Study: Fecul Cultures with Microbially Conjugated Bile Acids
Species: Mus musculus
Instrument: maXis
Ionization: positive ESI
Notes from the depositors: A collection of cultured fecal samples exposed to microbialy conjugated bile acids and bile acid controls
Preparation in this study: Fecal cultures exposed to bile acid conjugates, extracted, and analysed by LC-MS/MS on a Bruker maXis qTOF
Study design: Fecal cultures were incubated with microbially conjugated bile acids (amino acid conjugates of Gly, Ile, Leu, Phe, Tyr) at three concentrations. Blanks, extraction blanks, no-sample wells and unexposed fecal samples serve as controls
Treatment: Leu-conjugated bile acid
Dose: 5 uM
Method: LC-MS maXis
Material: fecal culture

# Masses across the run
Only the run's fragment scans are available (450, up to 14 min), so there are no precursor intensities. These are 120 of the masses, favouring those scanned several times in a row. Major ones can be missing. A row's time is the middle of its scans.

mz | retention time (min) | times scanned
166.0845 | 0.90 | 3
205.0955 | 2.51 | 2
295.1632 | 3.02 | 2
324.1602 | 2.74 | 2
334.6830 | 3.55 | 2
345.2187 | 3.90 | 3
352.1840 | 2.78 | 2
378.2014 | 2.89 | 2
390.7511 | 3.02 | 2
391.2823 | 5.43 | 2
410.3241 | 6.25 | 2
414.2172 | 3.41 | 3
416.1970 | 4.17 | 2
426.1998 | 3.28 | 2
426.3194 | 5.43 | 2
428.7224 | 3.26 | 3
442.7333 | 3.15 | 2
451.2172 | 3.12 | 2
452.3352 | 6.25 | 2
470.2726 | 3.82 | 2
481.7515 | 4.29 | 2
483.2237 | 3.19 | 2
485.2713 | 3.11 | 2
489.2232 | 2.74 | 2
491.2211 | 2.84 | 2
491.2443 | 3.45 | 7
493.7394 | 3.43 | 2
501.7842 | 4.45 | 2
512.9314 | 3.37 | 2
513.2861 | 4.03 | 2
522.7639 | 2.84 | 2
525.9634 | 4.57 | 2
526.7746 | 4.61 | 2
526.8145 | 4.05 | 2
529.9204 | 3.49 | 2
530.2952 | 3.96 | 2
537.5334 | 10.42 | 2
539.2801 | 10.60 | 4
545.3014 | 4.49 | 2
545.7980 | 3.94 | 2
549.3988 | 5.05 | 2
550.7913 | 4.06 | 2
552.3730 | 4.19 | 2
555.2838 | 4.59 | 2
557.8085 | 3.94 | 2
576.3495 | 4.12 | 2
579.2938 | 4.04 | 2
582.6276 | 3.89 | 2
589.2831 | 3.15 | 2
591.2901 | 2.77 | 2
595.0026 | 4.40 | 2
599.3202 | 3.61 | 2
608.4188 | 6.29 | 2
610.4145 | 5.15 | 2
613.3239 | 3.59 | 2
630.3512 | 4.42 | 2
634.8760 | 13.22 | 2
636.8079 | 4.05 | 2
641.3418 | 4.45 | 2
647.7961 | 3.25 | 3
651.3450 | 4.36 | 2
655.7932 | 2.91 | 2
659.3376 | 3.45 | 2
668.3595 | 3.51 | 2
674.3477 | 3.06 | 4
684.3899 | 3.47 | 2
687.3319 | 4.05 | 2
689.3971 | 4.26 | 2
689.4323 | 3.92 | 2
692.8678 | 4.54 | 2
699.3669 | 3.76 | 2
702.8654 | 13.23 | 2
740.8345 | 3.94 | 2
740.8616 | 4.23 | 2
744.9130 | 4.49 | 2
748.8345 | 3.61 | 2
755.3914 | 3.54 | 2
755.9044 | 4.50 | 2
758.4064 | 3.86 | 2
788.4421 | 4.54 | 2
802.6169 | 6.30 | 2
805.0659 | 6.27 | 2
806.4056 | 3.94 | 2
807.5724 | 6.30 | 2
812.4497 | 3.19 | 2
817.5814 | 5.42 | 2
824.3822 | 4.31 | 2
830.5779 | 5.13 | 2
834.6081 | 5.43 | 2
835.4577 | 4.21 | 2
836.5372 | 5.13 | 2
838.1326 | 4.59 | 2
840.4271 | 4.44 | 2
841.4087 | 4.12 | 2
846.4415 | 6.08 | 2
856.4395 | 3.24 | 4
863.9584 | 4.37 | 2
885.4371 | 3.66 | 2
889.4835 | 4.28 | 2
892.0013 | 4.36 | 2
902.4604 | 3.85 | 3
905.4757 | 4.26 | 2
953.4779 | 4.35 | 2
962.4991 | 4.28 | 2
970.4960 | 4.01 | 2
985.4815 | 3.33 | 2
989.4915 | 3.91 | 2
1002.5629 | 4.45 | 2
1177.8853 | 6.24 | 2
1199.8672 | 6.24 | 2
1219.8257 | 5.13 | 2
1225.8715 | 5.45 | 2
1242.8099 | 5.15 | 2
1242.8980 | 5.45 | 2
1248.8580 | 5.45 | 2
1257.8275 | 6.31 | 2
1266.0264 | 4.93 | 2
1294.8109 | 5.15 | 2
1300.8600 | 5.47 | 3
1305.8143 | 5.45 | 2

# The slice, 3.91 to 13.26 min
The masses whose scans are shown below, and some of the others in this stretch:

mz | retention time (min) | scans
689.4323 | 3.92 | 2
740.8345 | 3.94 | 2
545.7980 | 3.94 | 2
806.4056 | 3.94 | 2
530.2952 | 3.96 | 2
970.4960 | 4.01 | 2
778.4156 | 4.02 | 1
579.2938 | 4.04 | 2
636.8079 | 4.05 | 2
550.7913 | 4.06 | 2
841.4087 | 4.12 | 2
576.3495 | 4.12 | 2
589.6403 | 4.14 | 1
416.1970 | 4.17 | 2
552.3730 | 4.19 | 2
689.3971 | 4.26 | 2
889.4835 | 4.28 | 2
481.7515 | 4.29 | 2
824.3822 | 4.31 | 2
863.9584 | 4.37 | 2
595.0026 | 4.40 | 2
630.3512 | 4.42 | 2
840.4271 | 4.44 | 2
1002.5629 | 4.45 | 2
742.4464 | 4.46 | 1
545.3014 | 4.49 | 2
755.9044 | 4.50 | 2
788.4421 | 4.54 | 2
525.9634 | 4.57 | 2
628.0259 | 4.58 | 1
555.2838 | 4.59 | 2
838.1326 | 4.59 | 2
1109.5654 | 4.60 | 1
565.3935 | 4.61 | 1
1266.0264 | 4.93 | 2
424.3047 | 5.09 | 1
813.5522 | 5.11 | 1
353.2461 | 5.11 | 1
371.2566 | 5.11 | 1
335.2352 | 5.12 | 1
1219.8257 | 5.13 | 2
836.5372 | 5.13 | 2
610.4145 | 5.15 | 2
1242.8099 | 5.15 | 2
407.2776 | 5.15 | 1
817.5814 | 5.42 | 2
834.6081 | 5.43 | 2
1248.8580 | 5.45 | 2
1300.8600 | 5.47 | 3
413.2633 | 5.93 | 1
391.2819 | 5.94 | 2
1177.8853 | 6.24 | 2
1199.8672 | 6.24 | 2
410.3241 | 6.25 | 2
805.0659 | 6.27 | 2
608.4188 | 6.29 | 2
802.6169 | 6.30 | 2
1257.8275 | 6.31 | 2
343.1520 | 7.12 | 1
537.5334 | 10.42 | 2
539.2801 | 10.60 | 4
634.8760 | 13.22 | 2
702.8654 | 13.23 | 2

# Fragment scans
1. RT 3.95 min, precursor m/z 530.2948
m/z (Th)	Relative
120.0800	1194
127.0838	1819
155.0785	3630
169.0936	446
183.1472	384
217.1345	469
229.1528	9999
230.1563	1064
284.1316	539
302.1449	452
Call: Likely formula C27H39N5O6 ([M+H]+, ion C27H40N5O6+). Confidence 0.95. Class: Polypeptides.
Structure candidates for C27H39N5O6 [M+H]+, most likely first:
- CCC(C)C(NC(=O)C1CCCN1C(=O)C(Cc1ccccc1)NC(=O)C1CCCN1C(=O)CN)C(=O)O 0.49
- CC(C)CC(NC(=O)C1CCCN1C(=O)C(Cc1ccccc1)NC(=O)C1CCCN1C(=O)CN)C(=O)O 0.21
- something else 0.30
Fragment ions:
- 120.0800 C8H10N+
- 155.0785 C5H9N5O+•
- 229.1528 C11H21N2O3+
- 284.1316 C11H18N5O4+

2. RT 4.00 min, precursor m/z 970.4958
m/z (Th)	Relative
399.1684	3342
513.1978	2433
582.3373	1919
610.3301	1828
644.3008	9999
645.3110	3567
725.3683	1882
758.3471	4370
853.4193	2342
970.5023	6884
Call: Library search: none. No formula scored well.

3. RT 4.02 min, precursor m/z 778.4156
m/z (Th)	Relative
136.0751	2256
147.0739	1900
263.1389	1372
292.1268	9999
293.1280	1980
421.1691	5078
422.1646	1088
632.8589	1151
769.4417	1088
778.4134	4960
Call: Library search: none. No formula scored well. Low-mass fragments fit 147.0739 C5H11N2O3+, 136.0751 C8H10NO+.

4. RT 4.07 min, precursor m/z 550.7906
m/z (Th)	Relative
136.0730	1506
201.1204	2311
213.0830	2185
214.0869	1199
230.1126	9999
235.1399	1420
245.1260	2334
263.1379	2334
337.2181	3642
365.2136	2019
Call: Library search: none. No formula scored well.

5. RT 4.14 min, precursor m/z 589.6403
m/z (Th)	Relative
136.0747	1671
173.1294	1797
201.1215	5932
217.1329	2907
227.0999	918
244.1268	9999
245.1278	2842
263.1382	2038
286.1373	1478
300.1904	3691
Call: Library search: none. No formula scored well. Low-mass fragments fit 136.0747 C8H10NO+.

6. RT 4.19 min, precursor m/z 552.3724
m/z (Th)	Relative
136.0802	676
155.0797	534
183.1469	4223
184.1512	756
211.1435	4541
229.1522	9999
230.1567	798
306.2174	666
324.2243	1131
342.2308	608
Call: Likely formula C28H49N5O6 ([M+H]+, ion C28H50N5O6+). Confidence 0.77.
Structure candidates for C28H49N5O6 [M+H]+, most likely first:
- CC(C)CC(N)C(=O)N1CCCC1C(=O)NC(CC(C)C)C(=O)N1CCCC1C(=O)NC(CC(C)C)C(=O)O 0.15
- CCC(C)C(N)C(=O)N1CCCC1C(=O)NC(C(=O)N1CCCC1C(=O)NC(C(=O)O)C(C)CC)C(C)CC (in silico) 0.03
- something else 0.82
Fragment ions:
- 155.0797 C7H11N2O2+
- 183.1469 C10H19N2O+
- 229.1522 C11H21N2O3+
- 324.2243 C17H30N3O3+
- 342.2308 C12H32N5O6+

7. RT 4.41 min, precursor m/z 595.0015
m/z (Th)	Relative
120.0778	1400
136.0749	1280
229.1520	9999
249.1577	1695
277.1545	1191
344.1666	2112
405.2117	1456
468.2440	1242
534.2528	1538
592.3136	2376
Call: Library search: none. No formula scored well. Low-mass fragments fit 136.0749 C8H10NO+.

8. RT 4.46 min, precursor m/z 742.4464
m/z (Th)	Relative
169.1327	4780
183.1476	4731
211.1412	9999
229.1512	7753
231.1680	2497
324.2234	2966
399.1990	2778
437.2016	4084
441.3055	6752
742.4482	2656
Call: [M+H]+ of C38H59N7O8; a weak lead is CCC(C)C(NC(=O)C(NC(=O)C1CCCN1C(=O)C(Cc1ccccc1)NC(=O)C1CCCN1C(=O)CN)C(C)CC)C(=O)NC(C(=O)O)C(C)C or something close to it. Confidence 0.52. Class: Polypeptides.
Structure candidates for C38H59N7O8 [M+H]+, most likely first:
- CCC(C)C(NC(=O)C(NC(=O)C1CCCN1C(=O)C(Cc1ccccc1)NC(=O)C1CCCN1C(=O)CN)C(C)CC)C(=O)NC(C(=O)O)C(C)C 0.28
- CCC(C)C(NC(=O)C1CCCN1C(=O)C(Cc1ccccc1)NC(=O)C1CCCN1C(=O)CN)C(=O)NC(CC(C)C)C(=O)NC(C(=O)O)C(C)C 0.22
- something else 0.50
Fragment ions:
- 169.1327 C9H17N2O+
- 183.1476 C10H19N2O+
- 211.1412 C11H19N2O2+
- 231.1680 C11H23N2O3+
- 742.4482 C38H60N7O8+ (precursor)

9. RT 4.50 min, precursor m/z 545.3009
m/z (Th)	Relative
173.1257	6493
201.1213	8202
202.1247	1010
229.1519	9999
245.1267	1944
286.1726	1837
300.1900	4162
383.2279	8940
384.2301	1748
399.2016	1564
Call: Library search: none. Candidate ion formulas, none certain: C30H45N2O5S+ 0.14.

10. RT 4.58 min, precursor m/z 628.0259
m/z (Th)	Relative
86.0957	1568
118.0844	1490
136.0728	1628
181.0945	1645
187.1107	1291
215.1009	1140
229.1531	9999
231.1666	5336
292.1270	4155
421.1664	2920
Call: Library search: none. No formula scored well. Low-mass fragments fit 118.0844 C5H12NO2+, 86.0957 C5H12N+.

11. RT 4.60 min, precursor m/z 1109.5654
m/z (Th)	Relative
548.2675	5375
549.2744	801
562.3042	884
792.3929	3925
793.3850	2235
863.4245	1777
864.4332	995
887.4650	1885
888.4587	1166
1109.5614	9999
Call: Ion formula probably C57H77N10O13+. Confidence 0.69.
Structure candidates for C57H76N10O13 [M+H]+, most likely first:
- CC(NC(=O)C(NC(=O)C(N)Cc1ccccc1)C(C)C)C(=O)N1CCCC1C(=O)NC(Cc1ccccc1)C(=O)N1CCCC1C(=O)NC(CCC(=O)O)C(=O)NC(C(=O)NC(Cc1ccccc1)C(=O)NCC(=O)O)C(C)C 0.14
- something else 0.86

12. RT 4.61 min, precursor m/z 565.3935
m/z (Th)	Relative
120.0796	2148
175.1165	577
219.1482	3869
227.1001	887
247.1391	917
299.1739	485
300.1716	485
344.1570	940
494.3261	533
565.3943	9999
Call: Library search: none. No formula scored well. Low-mass fragments fit 120.0796 C8H10N+.

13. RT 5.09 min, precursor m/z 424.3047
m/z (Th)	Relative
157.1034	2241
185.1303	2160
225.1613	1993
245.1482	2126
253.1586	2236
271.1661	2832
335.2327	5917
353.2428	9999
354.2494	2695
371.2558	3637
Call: [M+NH4]+ of C24H38O5; best candidate, uncertain: 7-Ketodeoxycholic acid, CC(CCC(=O)O)C1CCC2C3C(=O)CC4CC(O)CCC4(C)C3CC(O)C12C. Confidence 0.63. Class: Steroids and steroid derivatives.
Structure candidates for C24H38O5 [M+NH4]+, most likely first:
- 7-Ketodeoxycholic acid, CC(CCC(=O)O)C1CCC2C3C(=O)CC4CC(O)CCC4(C)C3CC(O)C12C 0.63
- something else 0.37
Fragment ions:
- 185.1303 C14H17+
- 225.1613 C17H21+
- 335.2327 C24H31O+
- 353.2428 C24H33O2+
- 354.2494 C24H34O2+•
- 371.2558 C24H35O3+ (2 H2O + NH3 lost)

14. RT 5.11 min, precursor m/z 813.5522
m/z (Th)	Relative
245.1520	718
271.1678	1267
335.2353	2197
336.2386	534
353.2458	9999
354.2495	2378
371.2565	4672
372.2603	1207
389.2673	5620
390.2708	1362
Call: Comes out with scan 13, and together they fit one molecule, C24H38O5, as [M+NH4]+ there and [2M+H]+ here. The ion is then C48H77O10+.
Fragment ions:
- 245.1520 C16H21O2+
- 271.1678 C18H23O2+
- 335.2353 C24H31O+
- 353.2458 C24H33O2+
- 371.2565 C24H35O3+
- 389.2673 C24H37O4+

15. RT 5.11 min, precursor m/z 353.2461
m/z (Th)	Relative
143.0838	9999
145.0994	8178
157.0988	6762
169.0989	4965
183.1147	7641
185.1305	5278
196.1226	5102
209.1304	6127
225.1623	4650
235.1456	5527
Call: The ion is C24H33O2+. Confidence 1.00. Class: Steroids and steroid derivatives.
Fragment ions:
- 143.0838 C11H11+
- 145.0994 C11H13+
- 157.0988 C12H13+
- 169.0989 C13H13+
- 183.1147 C14H15+
- 185.1305 C14H17+
- 196.1226 C15H16+•
- 209.1304 C16H17+
- 225.1623 C17H21+
- 235.1456 C18H19+

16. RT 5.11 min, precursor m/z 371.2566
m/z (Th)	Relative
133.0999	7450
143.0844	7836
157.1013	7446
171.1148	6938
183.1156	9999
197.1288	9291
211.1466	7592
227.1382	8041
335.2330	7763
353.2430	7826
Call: Comes out with scan 13, and the two masses fit one molecule, C24H38O5, as [M+NH4]+ there and [M+H-2H2O]+ here. Without that clue: [M+H-2H2O]+ of C24H38O5; a weak lead is 3-Dehydrocholic acid, CC(CCC(=O)O)C1CCC2C3C(O)CC4CC(=O)CCC4(C)C3CC(O)C12C or something close to it. Confidence 0.67. Class: Steroids and steroid derivatives.
Structure candidates for C24H38O5 [M+H-2H2O]+, most likely first:
- 3-Dehydrocholic acid, CC(CCC(=O)O)C1CCC2C3C(O)CC4CC(=O)CCC4(C)C3CC(O)C12C 0.20
- something else 0.80
Fragment ions:
- 133.0999 C10H13+
- 143.0844 C11H11+
- 171.1148 C13H15+
- 183.1156 C14H15+
- 211.1466 C16H19+
- 335.2330 C24H31O+ (2 H2O lost)
- 353.2430 C24H33O2+ (H2O lost)

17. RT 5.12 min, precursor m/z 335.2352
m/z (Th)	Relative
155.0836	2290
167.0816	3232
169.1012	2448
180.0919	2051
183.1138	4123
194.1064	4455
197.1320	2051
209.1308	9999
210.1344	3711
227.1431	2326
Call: The ion is C24H31O+. Confidence 0.90.
Fragment ions:
- 155.0836 C12H11+
- 180.0919 C14H12+•
- 183.1138 C14H15+
- 194.1064 C15H14+•
- 209.1308 C16H17+

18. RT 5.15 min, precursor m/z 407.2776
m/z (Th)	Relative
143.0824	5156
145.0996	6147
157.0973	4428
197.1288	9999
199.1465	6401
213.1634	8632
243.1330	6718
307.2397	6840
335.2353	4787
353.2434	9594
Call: Comes out with scan 13, and the two masses fit one molecule, C24H38O5, as [M+NH4]+ there and [M+H]+ here. That would make the ion C24H39O5+.

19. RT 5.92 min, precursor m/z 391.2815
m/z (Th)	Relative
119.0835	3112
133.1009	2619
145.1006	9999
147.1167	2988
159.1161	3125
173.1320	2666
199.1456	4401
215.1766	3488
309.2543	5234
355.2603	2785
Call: Tentative: 12-Ketolithocholic acid (C24H38O4, [M+H]+), CC(CCC(=O)O)C1CCC2C3CCC4CC(O)CCC4(C)C3CC(=O)C12C, or a close isomer. Class: Lipids and lipid-like molecules > Steroids and steroid derivatives.
Fragment ions:
- 119.0835 C9H11+
- 133.1009 C10H13+
- 145.1006 C11H13+
- 159.1161 C12H15+
- 199.1456 C15H19+
- 215.1766 C16H23+
- 309.2543 C23H33+
- 355.2603 C24H35O2+ (2 H2O lost)

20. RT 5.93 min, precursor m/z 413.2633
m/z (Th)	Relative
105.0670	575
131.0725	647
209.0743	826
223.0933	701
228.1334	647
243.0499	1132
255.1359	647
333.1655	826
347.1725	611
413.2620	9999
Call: Appears at about the same time as scan 19, and the two masses fit one molecule, C24H38O4, as [M+H]+ there and [M+Na]+ here. The ion is then C24H38NaO4+.

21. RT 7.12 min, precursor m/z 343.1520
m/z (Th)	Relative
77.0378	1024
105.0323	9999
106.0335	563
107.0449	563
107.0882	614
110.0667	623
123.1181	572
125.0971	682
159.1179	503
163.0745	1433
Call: [M+H]+ of C20H22O5; best candidate, uncertain: Di(propylene glycol) dibenzoate, CC(COCC(C)OC(=O)c1ccccc1)OC(=O)c1ccccc1. Confidence 0.58. Class: Benzene and substituted derivatives.
Structure candidates for C20H22O5 [M+H]+, most likely first:
- Di(propylene glycol) dibenzoate, CC(COCC(C)OC(=O)c1ccccc1)OC(=O)c1ccccc1 0.58
- 2-(2-benzoyloxypropoxy)propyl benzoate, CC(COC(=O)c1ccccc1)OCC(C)OC(=O)c1ccccc1 0.15
- 3-(3-benzoyloxypropoxy)propyl benzoate, O=C(OCCCOCCCOC(=O)c1ccccc1)c1ccccc1 0.11
- 2-(1-benzoyloxypropan-2-yloxy)propyl benzoate, CC(COC(=O)c1ccccc1)OC(C)COC(=O)c1ccccc1 0.06
- something else 0.10
Fragment ions:
- 77.0378 C6H5+
- 105.0323 C7H5O+
- 163.0745 C10H11O2+

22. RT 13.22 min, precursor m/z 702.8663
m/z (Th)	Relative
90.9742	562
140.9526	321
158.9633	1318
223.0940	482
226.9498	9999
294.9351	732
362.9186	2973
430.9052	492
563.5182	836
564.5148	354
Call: Likely salt cluster ion. Confidence 0.64.

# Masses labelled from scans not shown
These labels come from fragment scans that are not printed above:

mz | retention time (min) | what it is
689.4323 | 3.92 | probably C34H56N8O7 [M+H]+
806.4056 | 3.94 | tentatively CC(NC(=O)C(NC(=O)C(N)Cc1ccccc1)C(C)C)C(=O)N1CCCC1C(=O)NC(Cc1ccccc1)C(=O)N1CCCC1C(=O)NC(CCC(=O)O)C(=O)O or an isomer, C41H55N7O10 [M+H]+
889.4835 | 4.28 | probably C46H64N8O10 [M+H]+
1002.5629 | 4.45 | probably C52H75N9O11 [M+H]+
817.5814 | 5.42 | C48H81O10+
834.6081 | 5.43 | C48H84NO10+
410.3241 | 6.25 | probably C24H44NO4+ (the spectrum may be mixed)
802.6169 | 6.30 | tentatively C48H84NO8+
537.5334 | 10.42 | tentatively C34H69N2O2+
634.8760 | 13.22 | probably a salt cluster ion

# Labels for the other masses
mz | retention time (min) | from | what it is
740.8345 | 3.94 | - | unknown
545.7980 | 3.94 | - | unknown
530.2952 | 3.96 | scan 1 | probably C27H39N5O6 [M+H]+
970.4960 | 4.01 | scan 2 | unknown
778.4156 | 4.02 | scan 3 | unknown
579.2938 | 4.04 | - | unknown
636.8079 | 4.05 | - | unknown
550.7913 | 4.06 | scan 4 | unknown
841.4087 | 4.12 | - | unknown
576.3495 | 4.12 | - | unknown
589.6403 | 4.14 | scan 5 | unknown
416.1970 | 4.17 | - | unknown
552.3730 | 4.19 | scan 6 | probably C28H49N5O6 [M+H]+
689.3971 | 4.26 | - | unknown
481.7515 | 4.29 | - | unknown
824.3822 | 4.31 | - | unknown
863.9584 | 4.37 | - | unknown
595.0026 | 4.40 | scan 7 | unknown
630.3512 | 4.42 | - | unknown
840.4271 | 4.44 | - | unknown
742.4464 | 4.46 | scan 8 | tentatively CCC(C)C(NC(=O)C(NC(=O)C1CCCN1C(=O)C(Cc1ccccc1)NC(=O)C1CCCN1C(=O)CN)C(C)CC)C(=O)NC(C(=O)O)C(C)C or an isomer, C38H59N7O8 [M+H]+
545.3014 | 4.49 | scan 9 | unknown
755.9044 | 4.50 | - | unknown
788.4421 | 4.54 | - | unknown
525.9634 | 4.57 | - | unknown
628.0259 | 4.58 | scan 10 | unknown
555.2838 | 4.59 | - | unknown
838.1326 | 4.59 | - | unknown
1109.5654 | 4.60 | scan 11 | tentatively C57H77N10O13+
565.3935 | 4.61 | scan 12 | unknown
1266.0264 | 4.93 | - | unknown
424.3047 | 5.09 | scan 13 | tentatively 7-Ketodeoxycholic acid, C24H38O5 [M+NH4]+
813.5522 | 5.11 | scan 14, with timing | probably [2M+H]+ of the molecule that gives 424.3047 (tentatively 7-Ketodeoxycholic acid)
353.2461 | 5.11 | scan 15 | C24H33O2+
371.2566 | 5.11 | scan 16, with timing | tentatively 3-Dehydrocholic acid or an isomer, C24H38O5 [M+H-2H2O]+, though it may just be [M+H-2H2O]+ of the molecule that gives 424.3047 (tentatively 7-Ketodeoxycholic acid)
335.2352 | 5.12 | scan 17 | C24H31O+
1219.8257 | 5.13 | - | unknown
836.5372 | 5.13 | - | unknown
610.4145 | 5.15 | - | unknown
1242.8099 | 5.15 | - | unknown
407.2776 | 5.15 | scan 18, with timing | probably [M+H]+ of the molecule that gives 424.3047 (tentatively 7-Ketodeoxycholic acid)
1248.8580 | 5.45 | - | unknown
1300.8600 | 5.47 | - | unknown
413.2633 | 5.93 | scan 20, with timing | probably [M+Na]+ of the molecule that gives 391.2819 (tentatively 12-Ketolithocholic acid or an isomer)
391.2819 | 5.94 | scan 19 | tentatively 12-Ketolithocholic acid or an isomer, C24H38O4 [M+H]+
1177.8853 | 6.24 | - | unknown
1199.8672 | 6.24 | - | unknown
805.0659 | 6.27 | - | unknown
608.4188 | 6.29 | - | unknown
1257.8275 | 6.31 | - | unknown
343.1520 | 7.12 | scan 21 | tentatively Di(propylene glycol) dibenzoate, C20H22O5 [M+H]+, usually a lab contaminant
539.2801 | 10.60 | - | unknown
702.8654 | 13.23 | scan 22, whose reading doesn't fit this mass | unknown

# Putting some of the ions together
- At 5.09 min, 3 masses probably come from one molecule, tentatively 7-Ketodeoxycholic acid (C24H38O5): 424.3047 [M+NH4]+, 407.2776 [M+H]+ and 813.5522 [2M+H]+.
- At 5.94 min, 2 masses probably come from one molecule, tentatively 12-Ketolithocholic acid or an isomer (C24H38O4): 391.2819 [M+H]+ and 413.2633 [M+Na]+.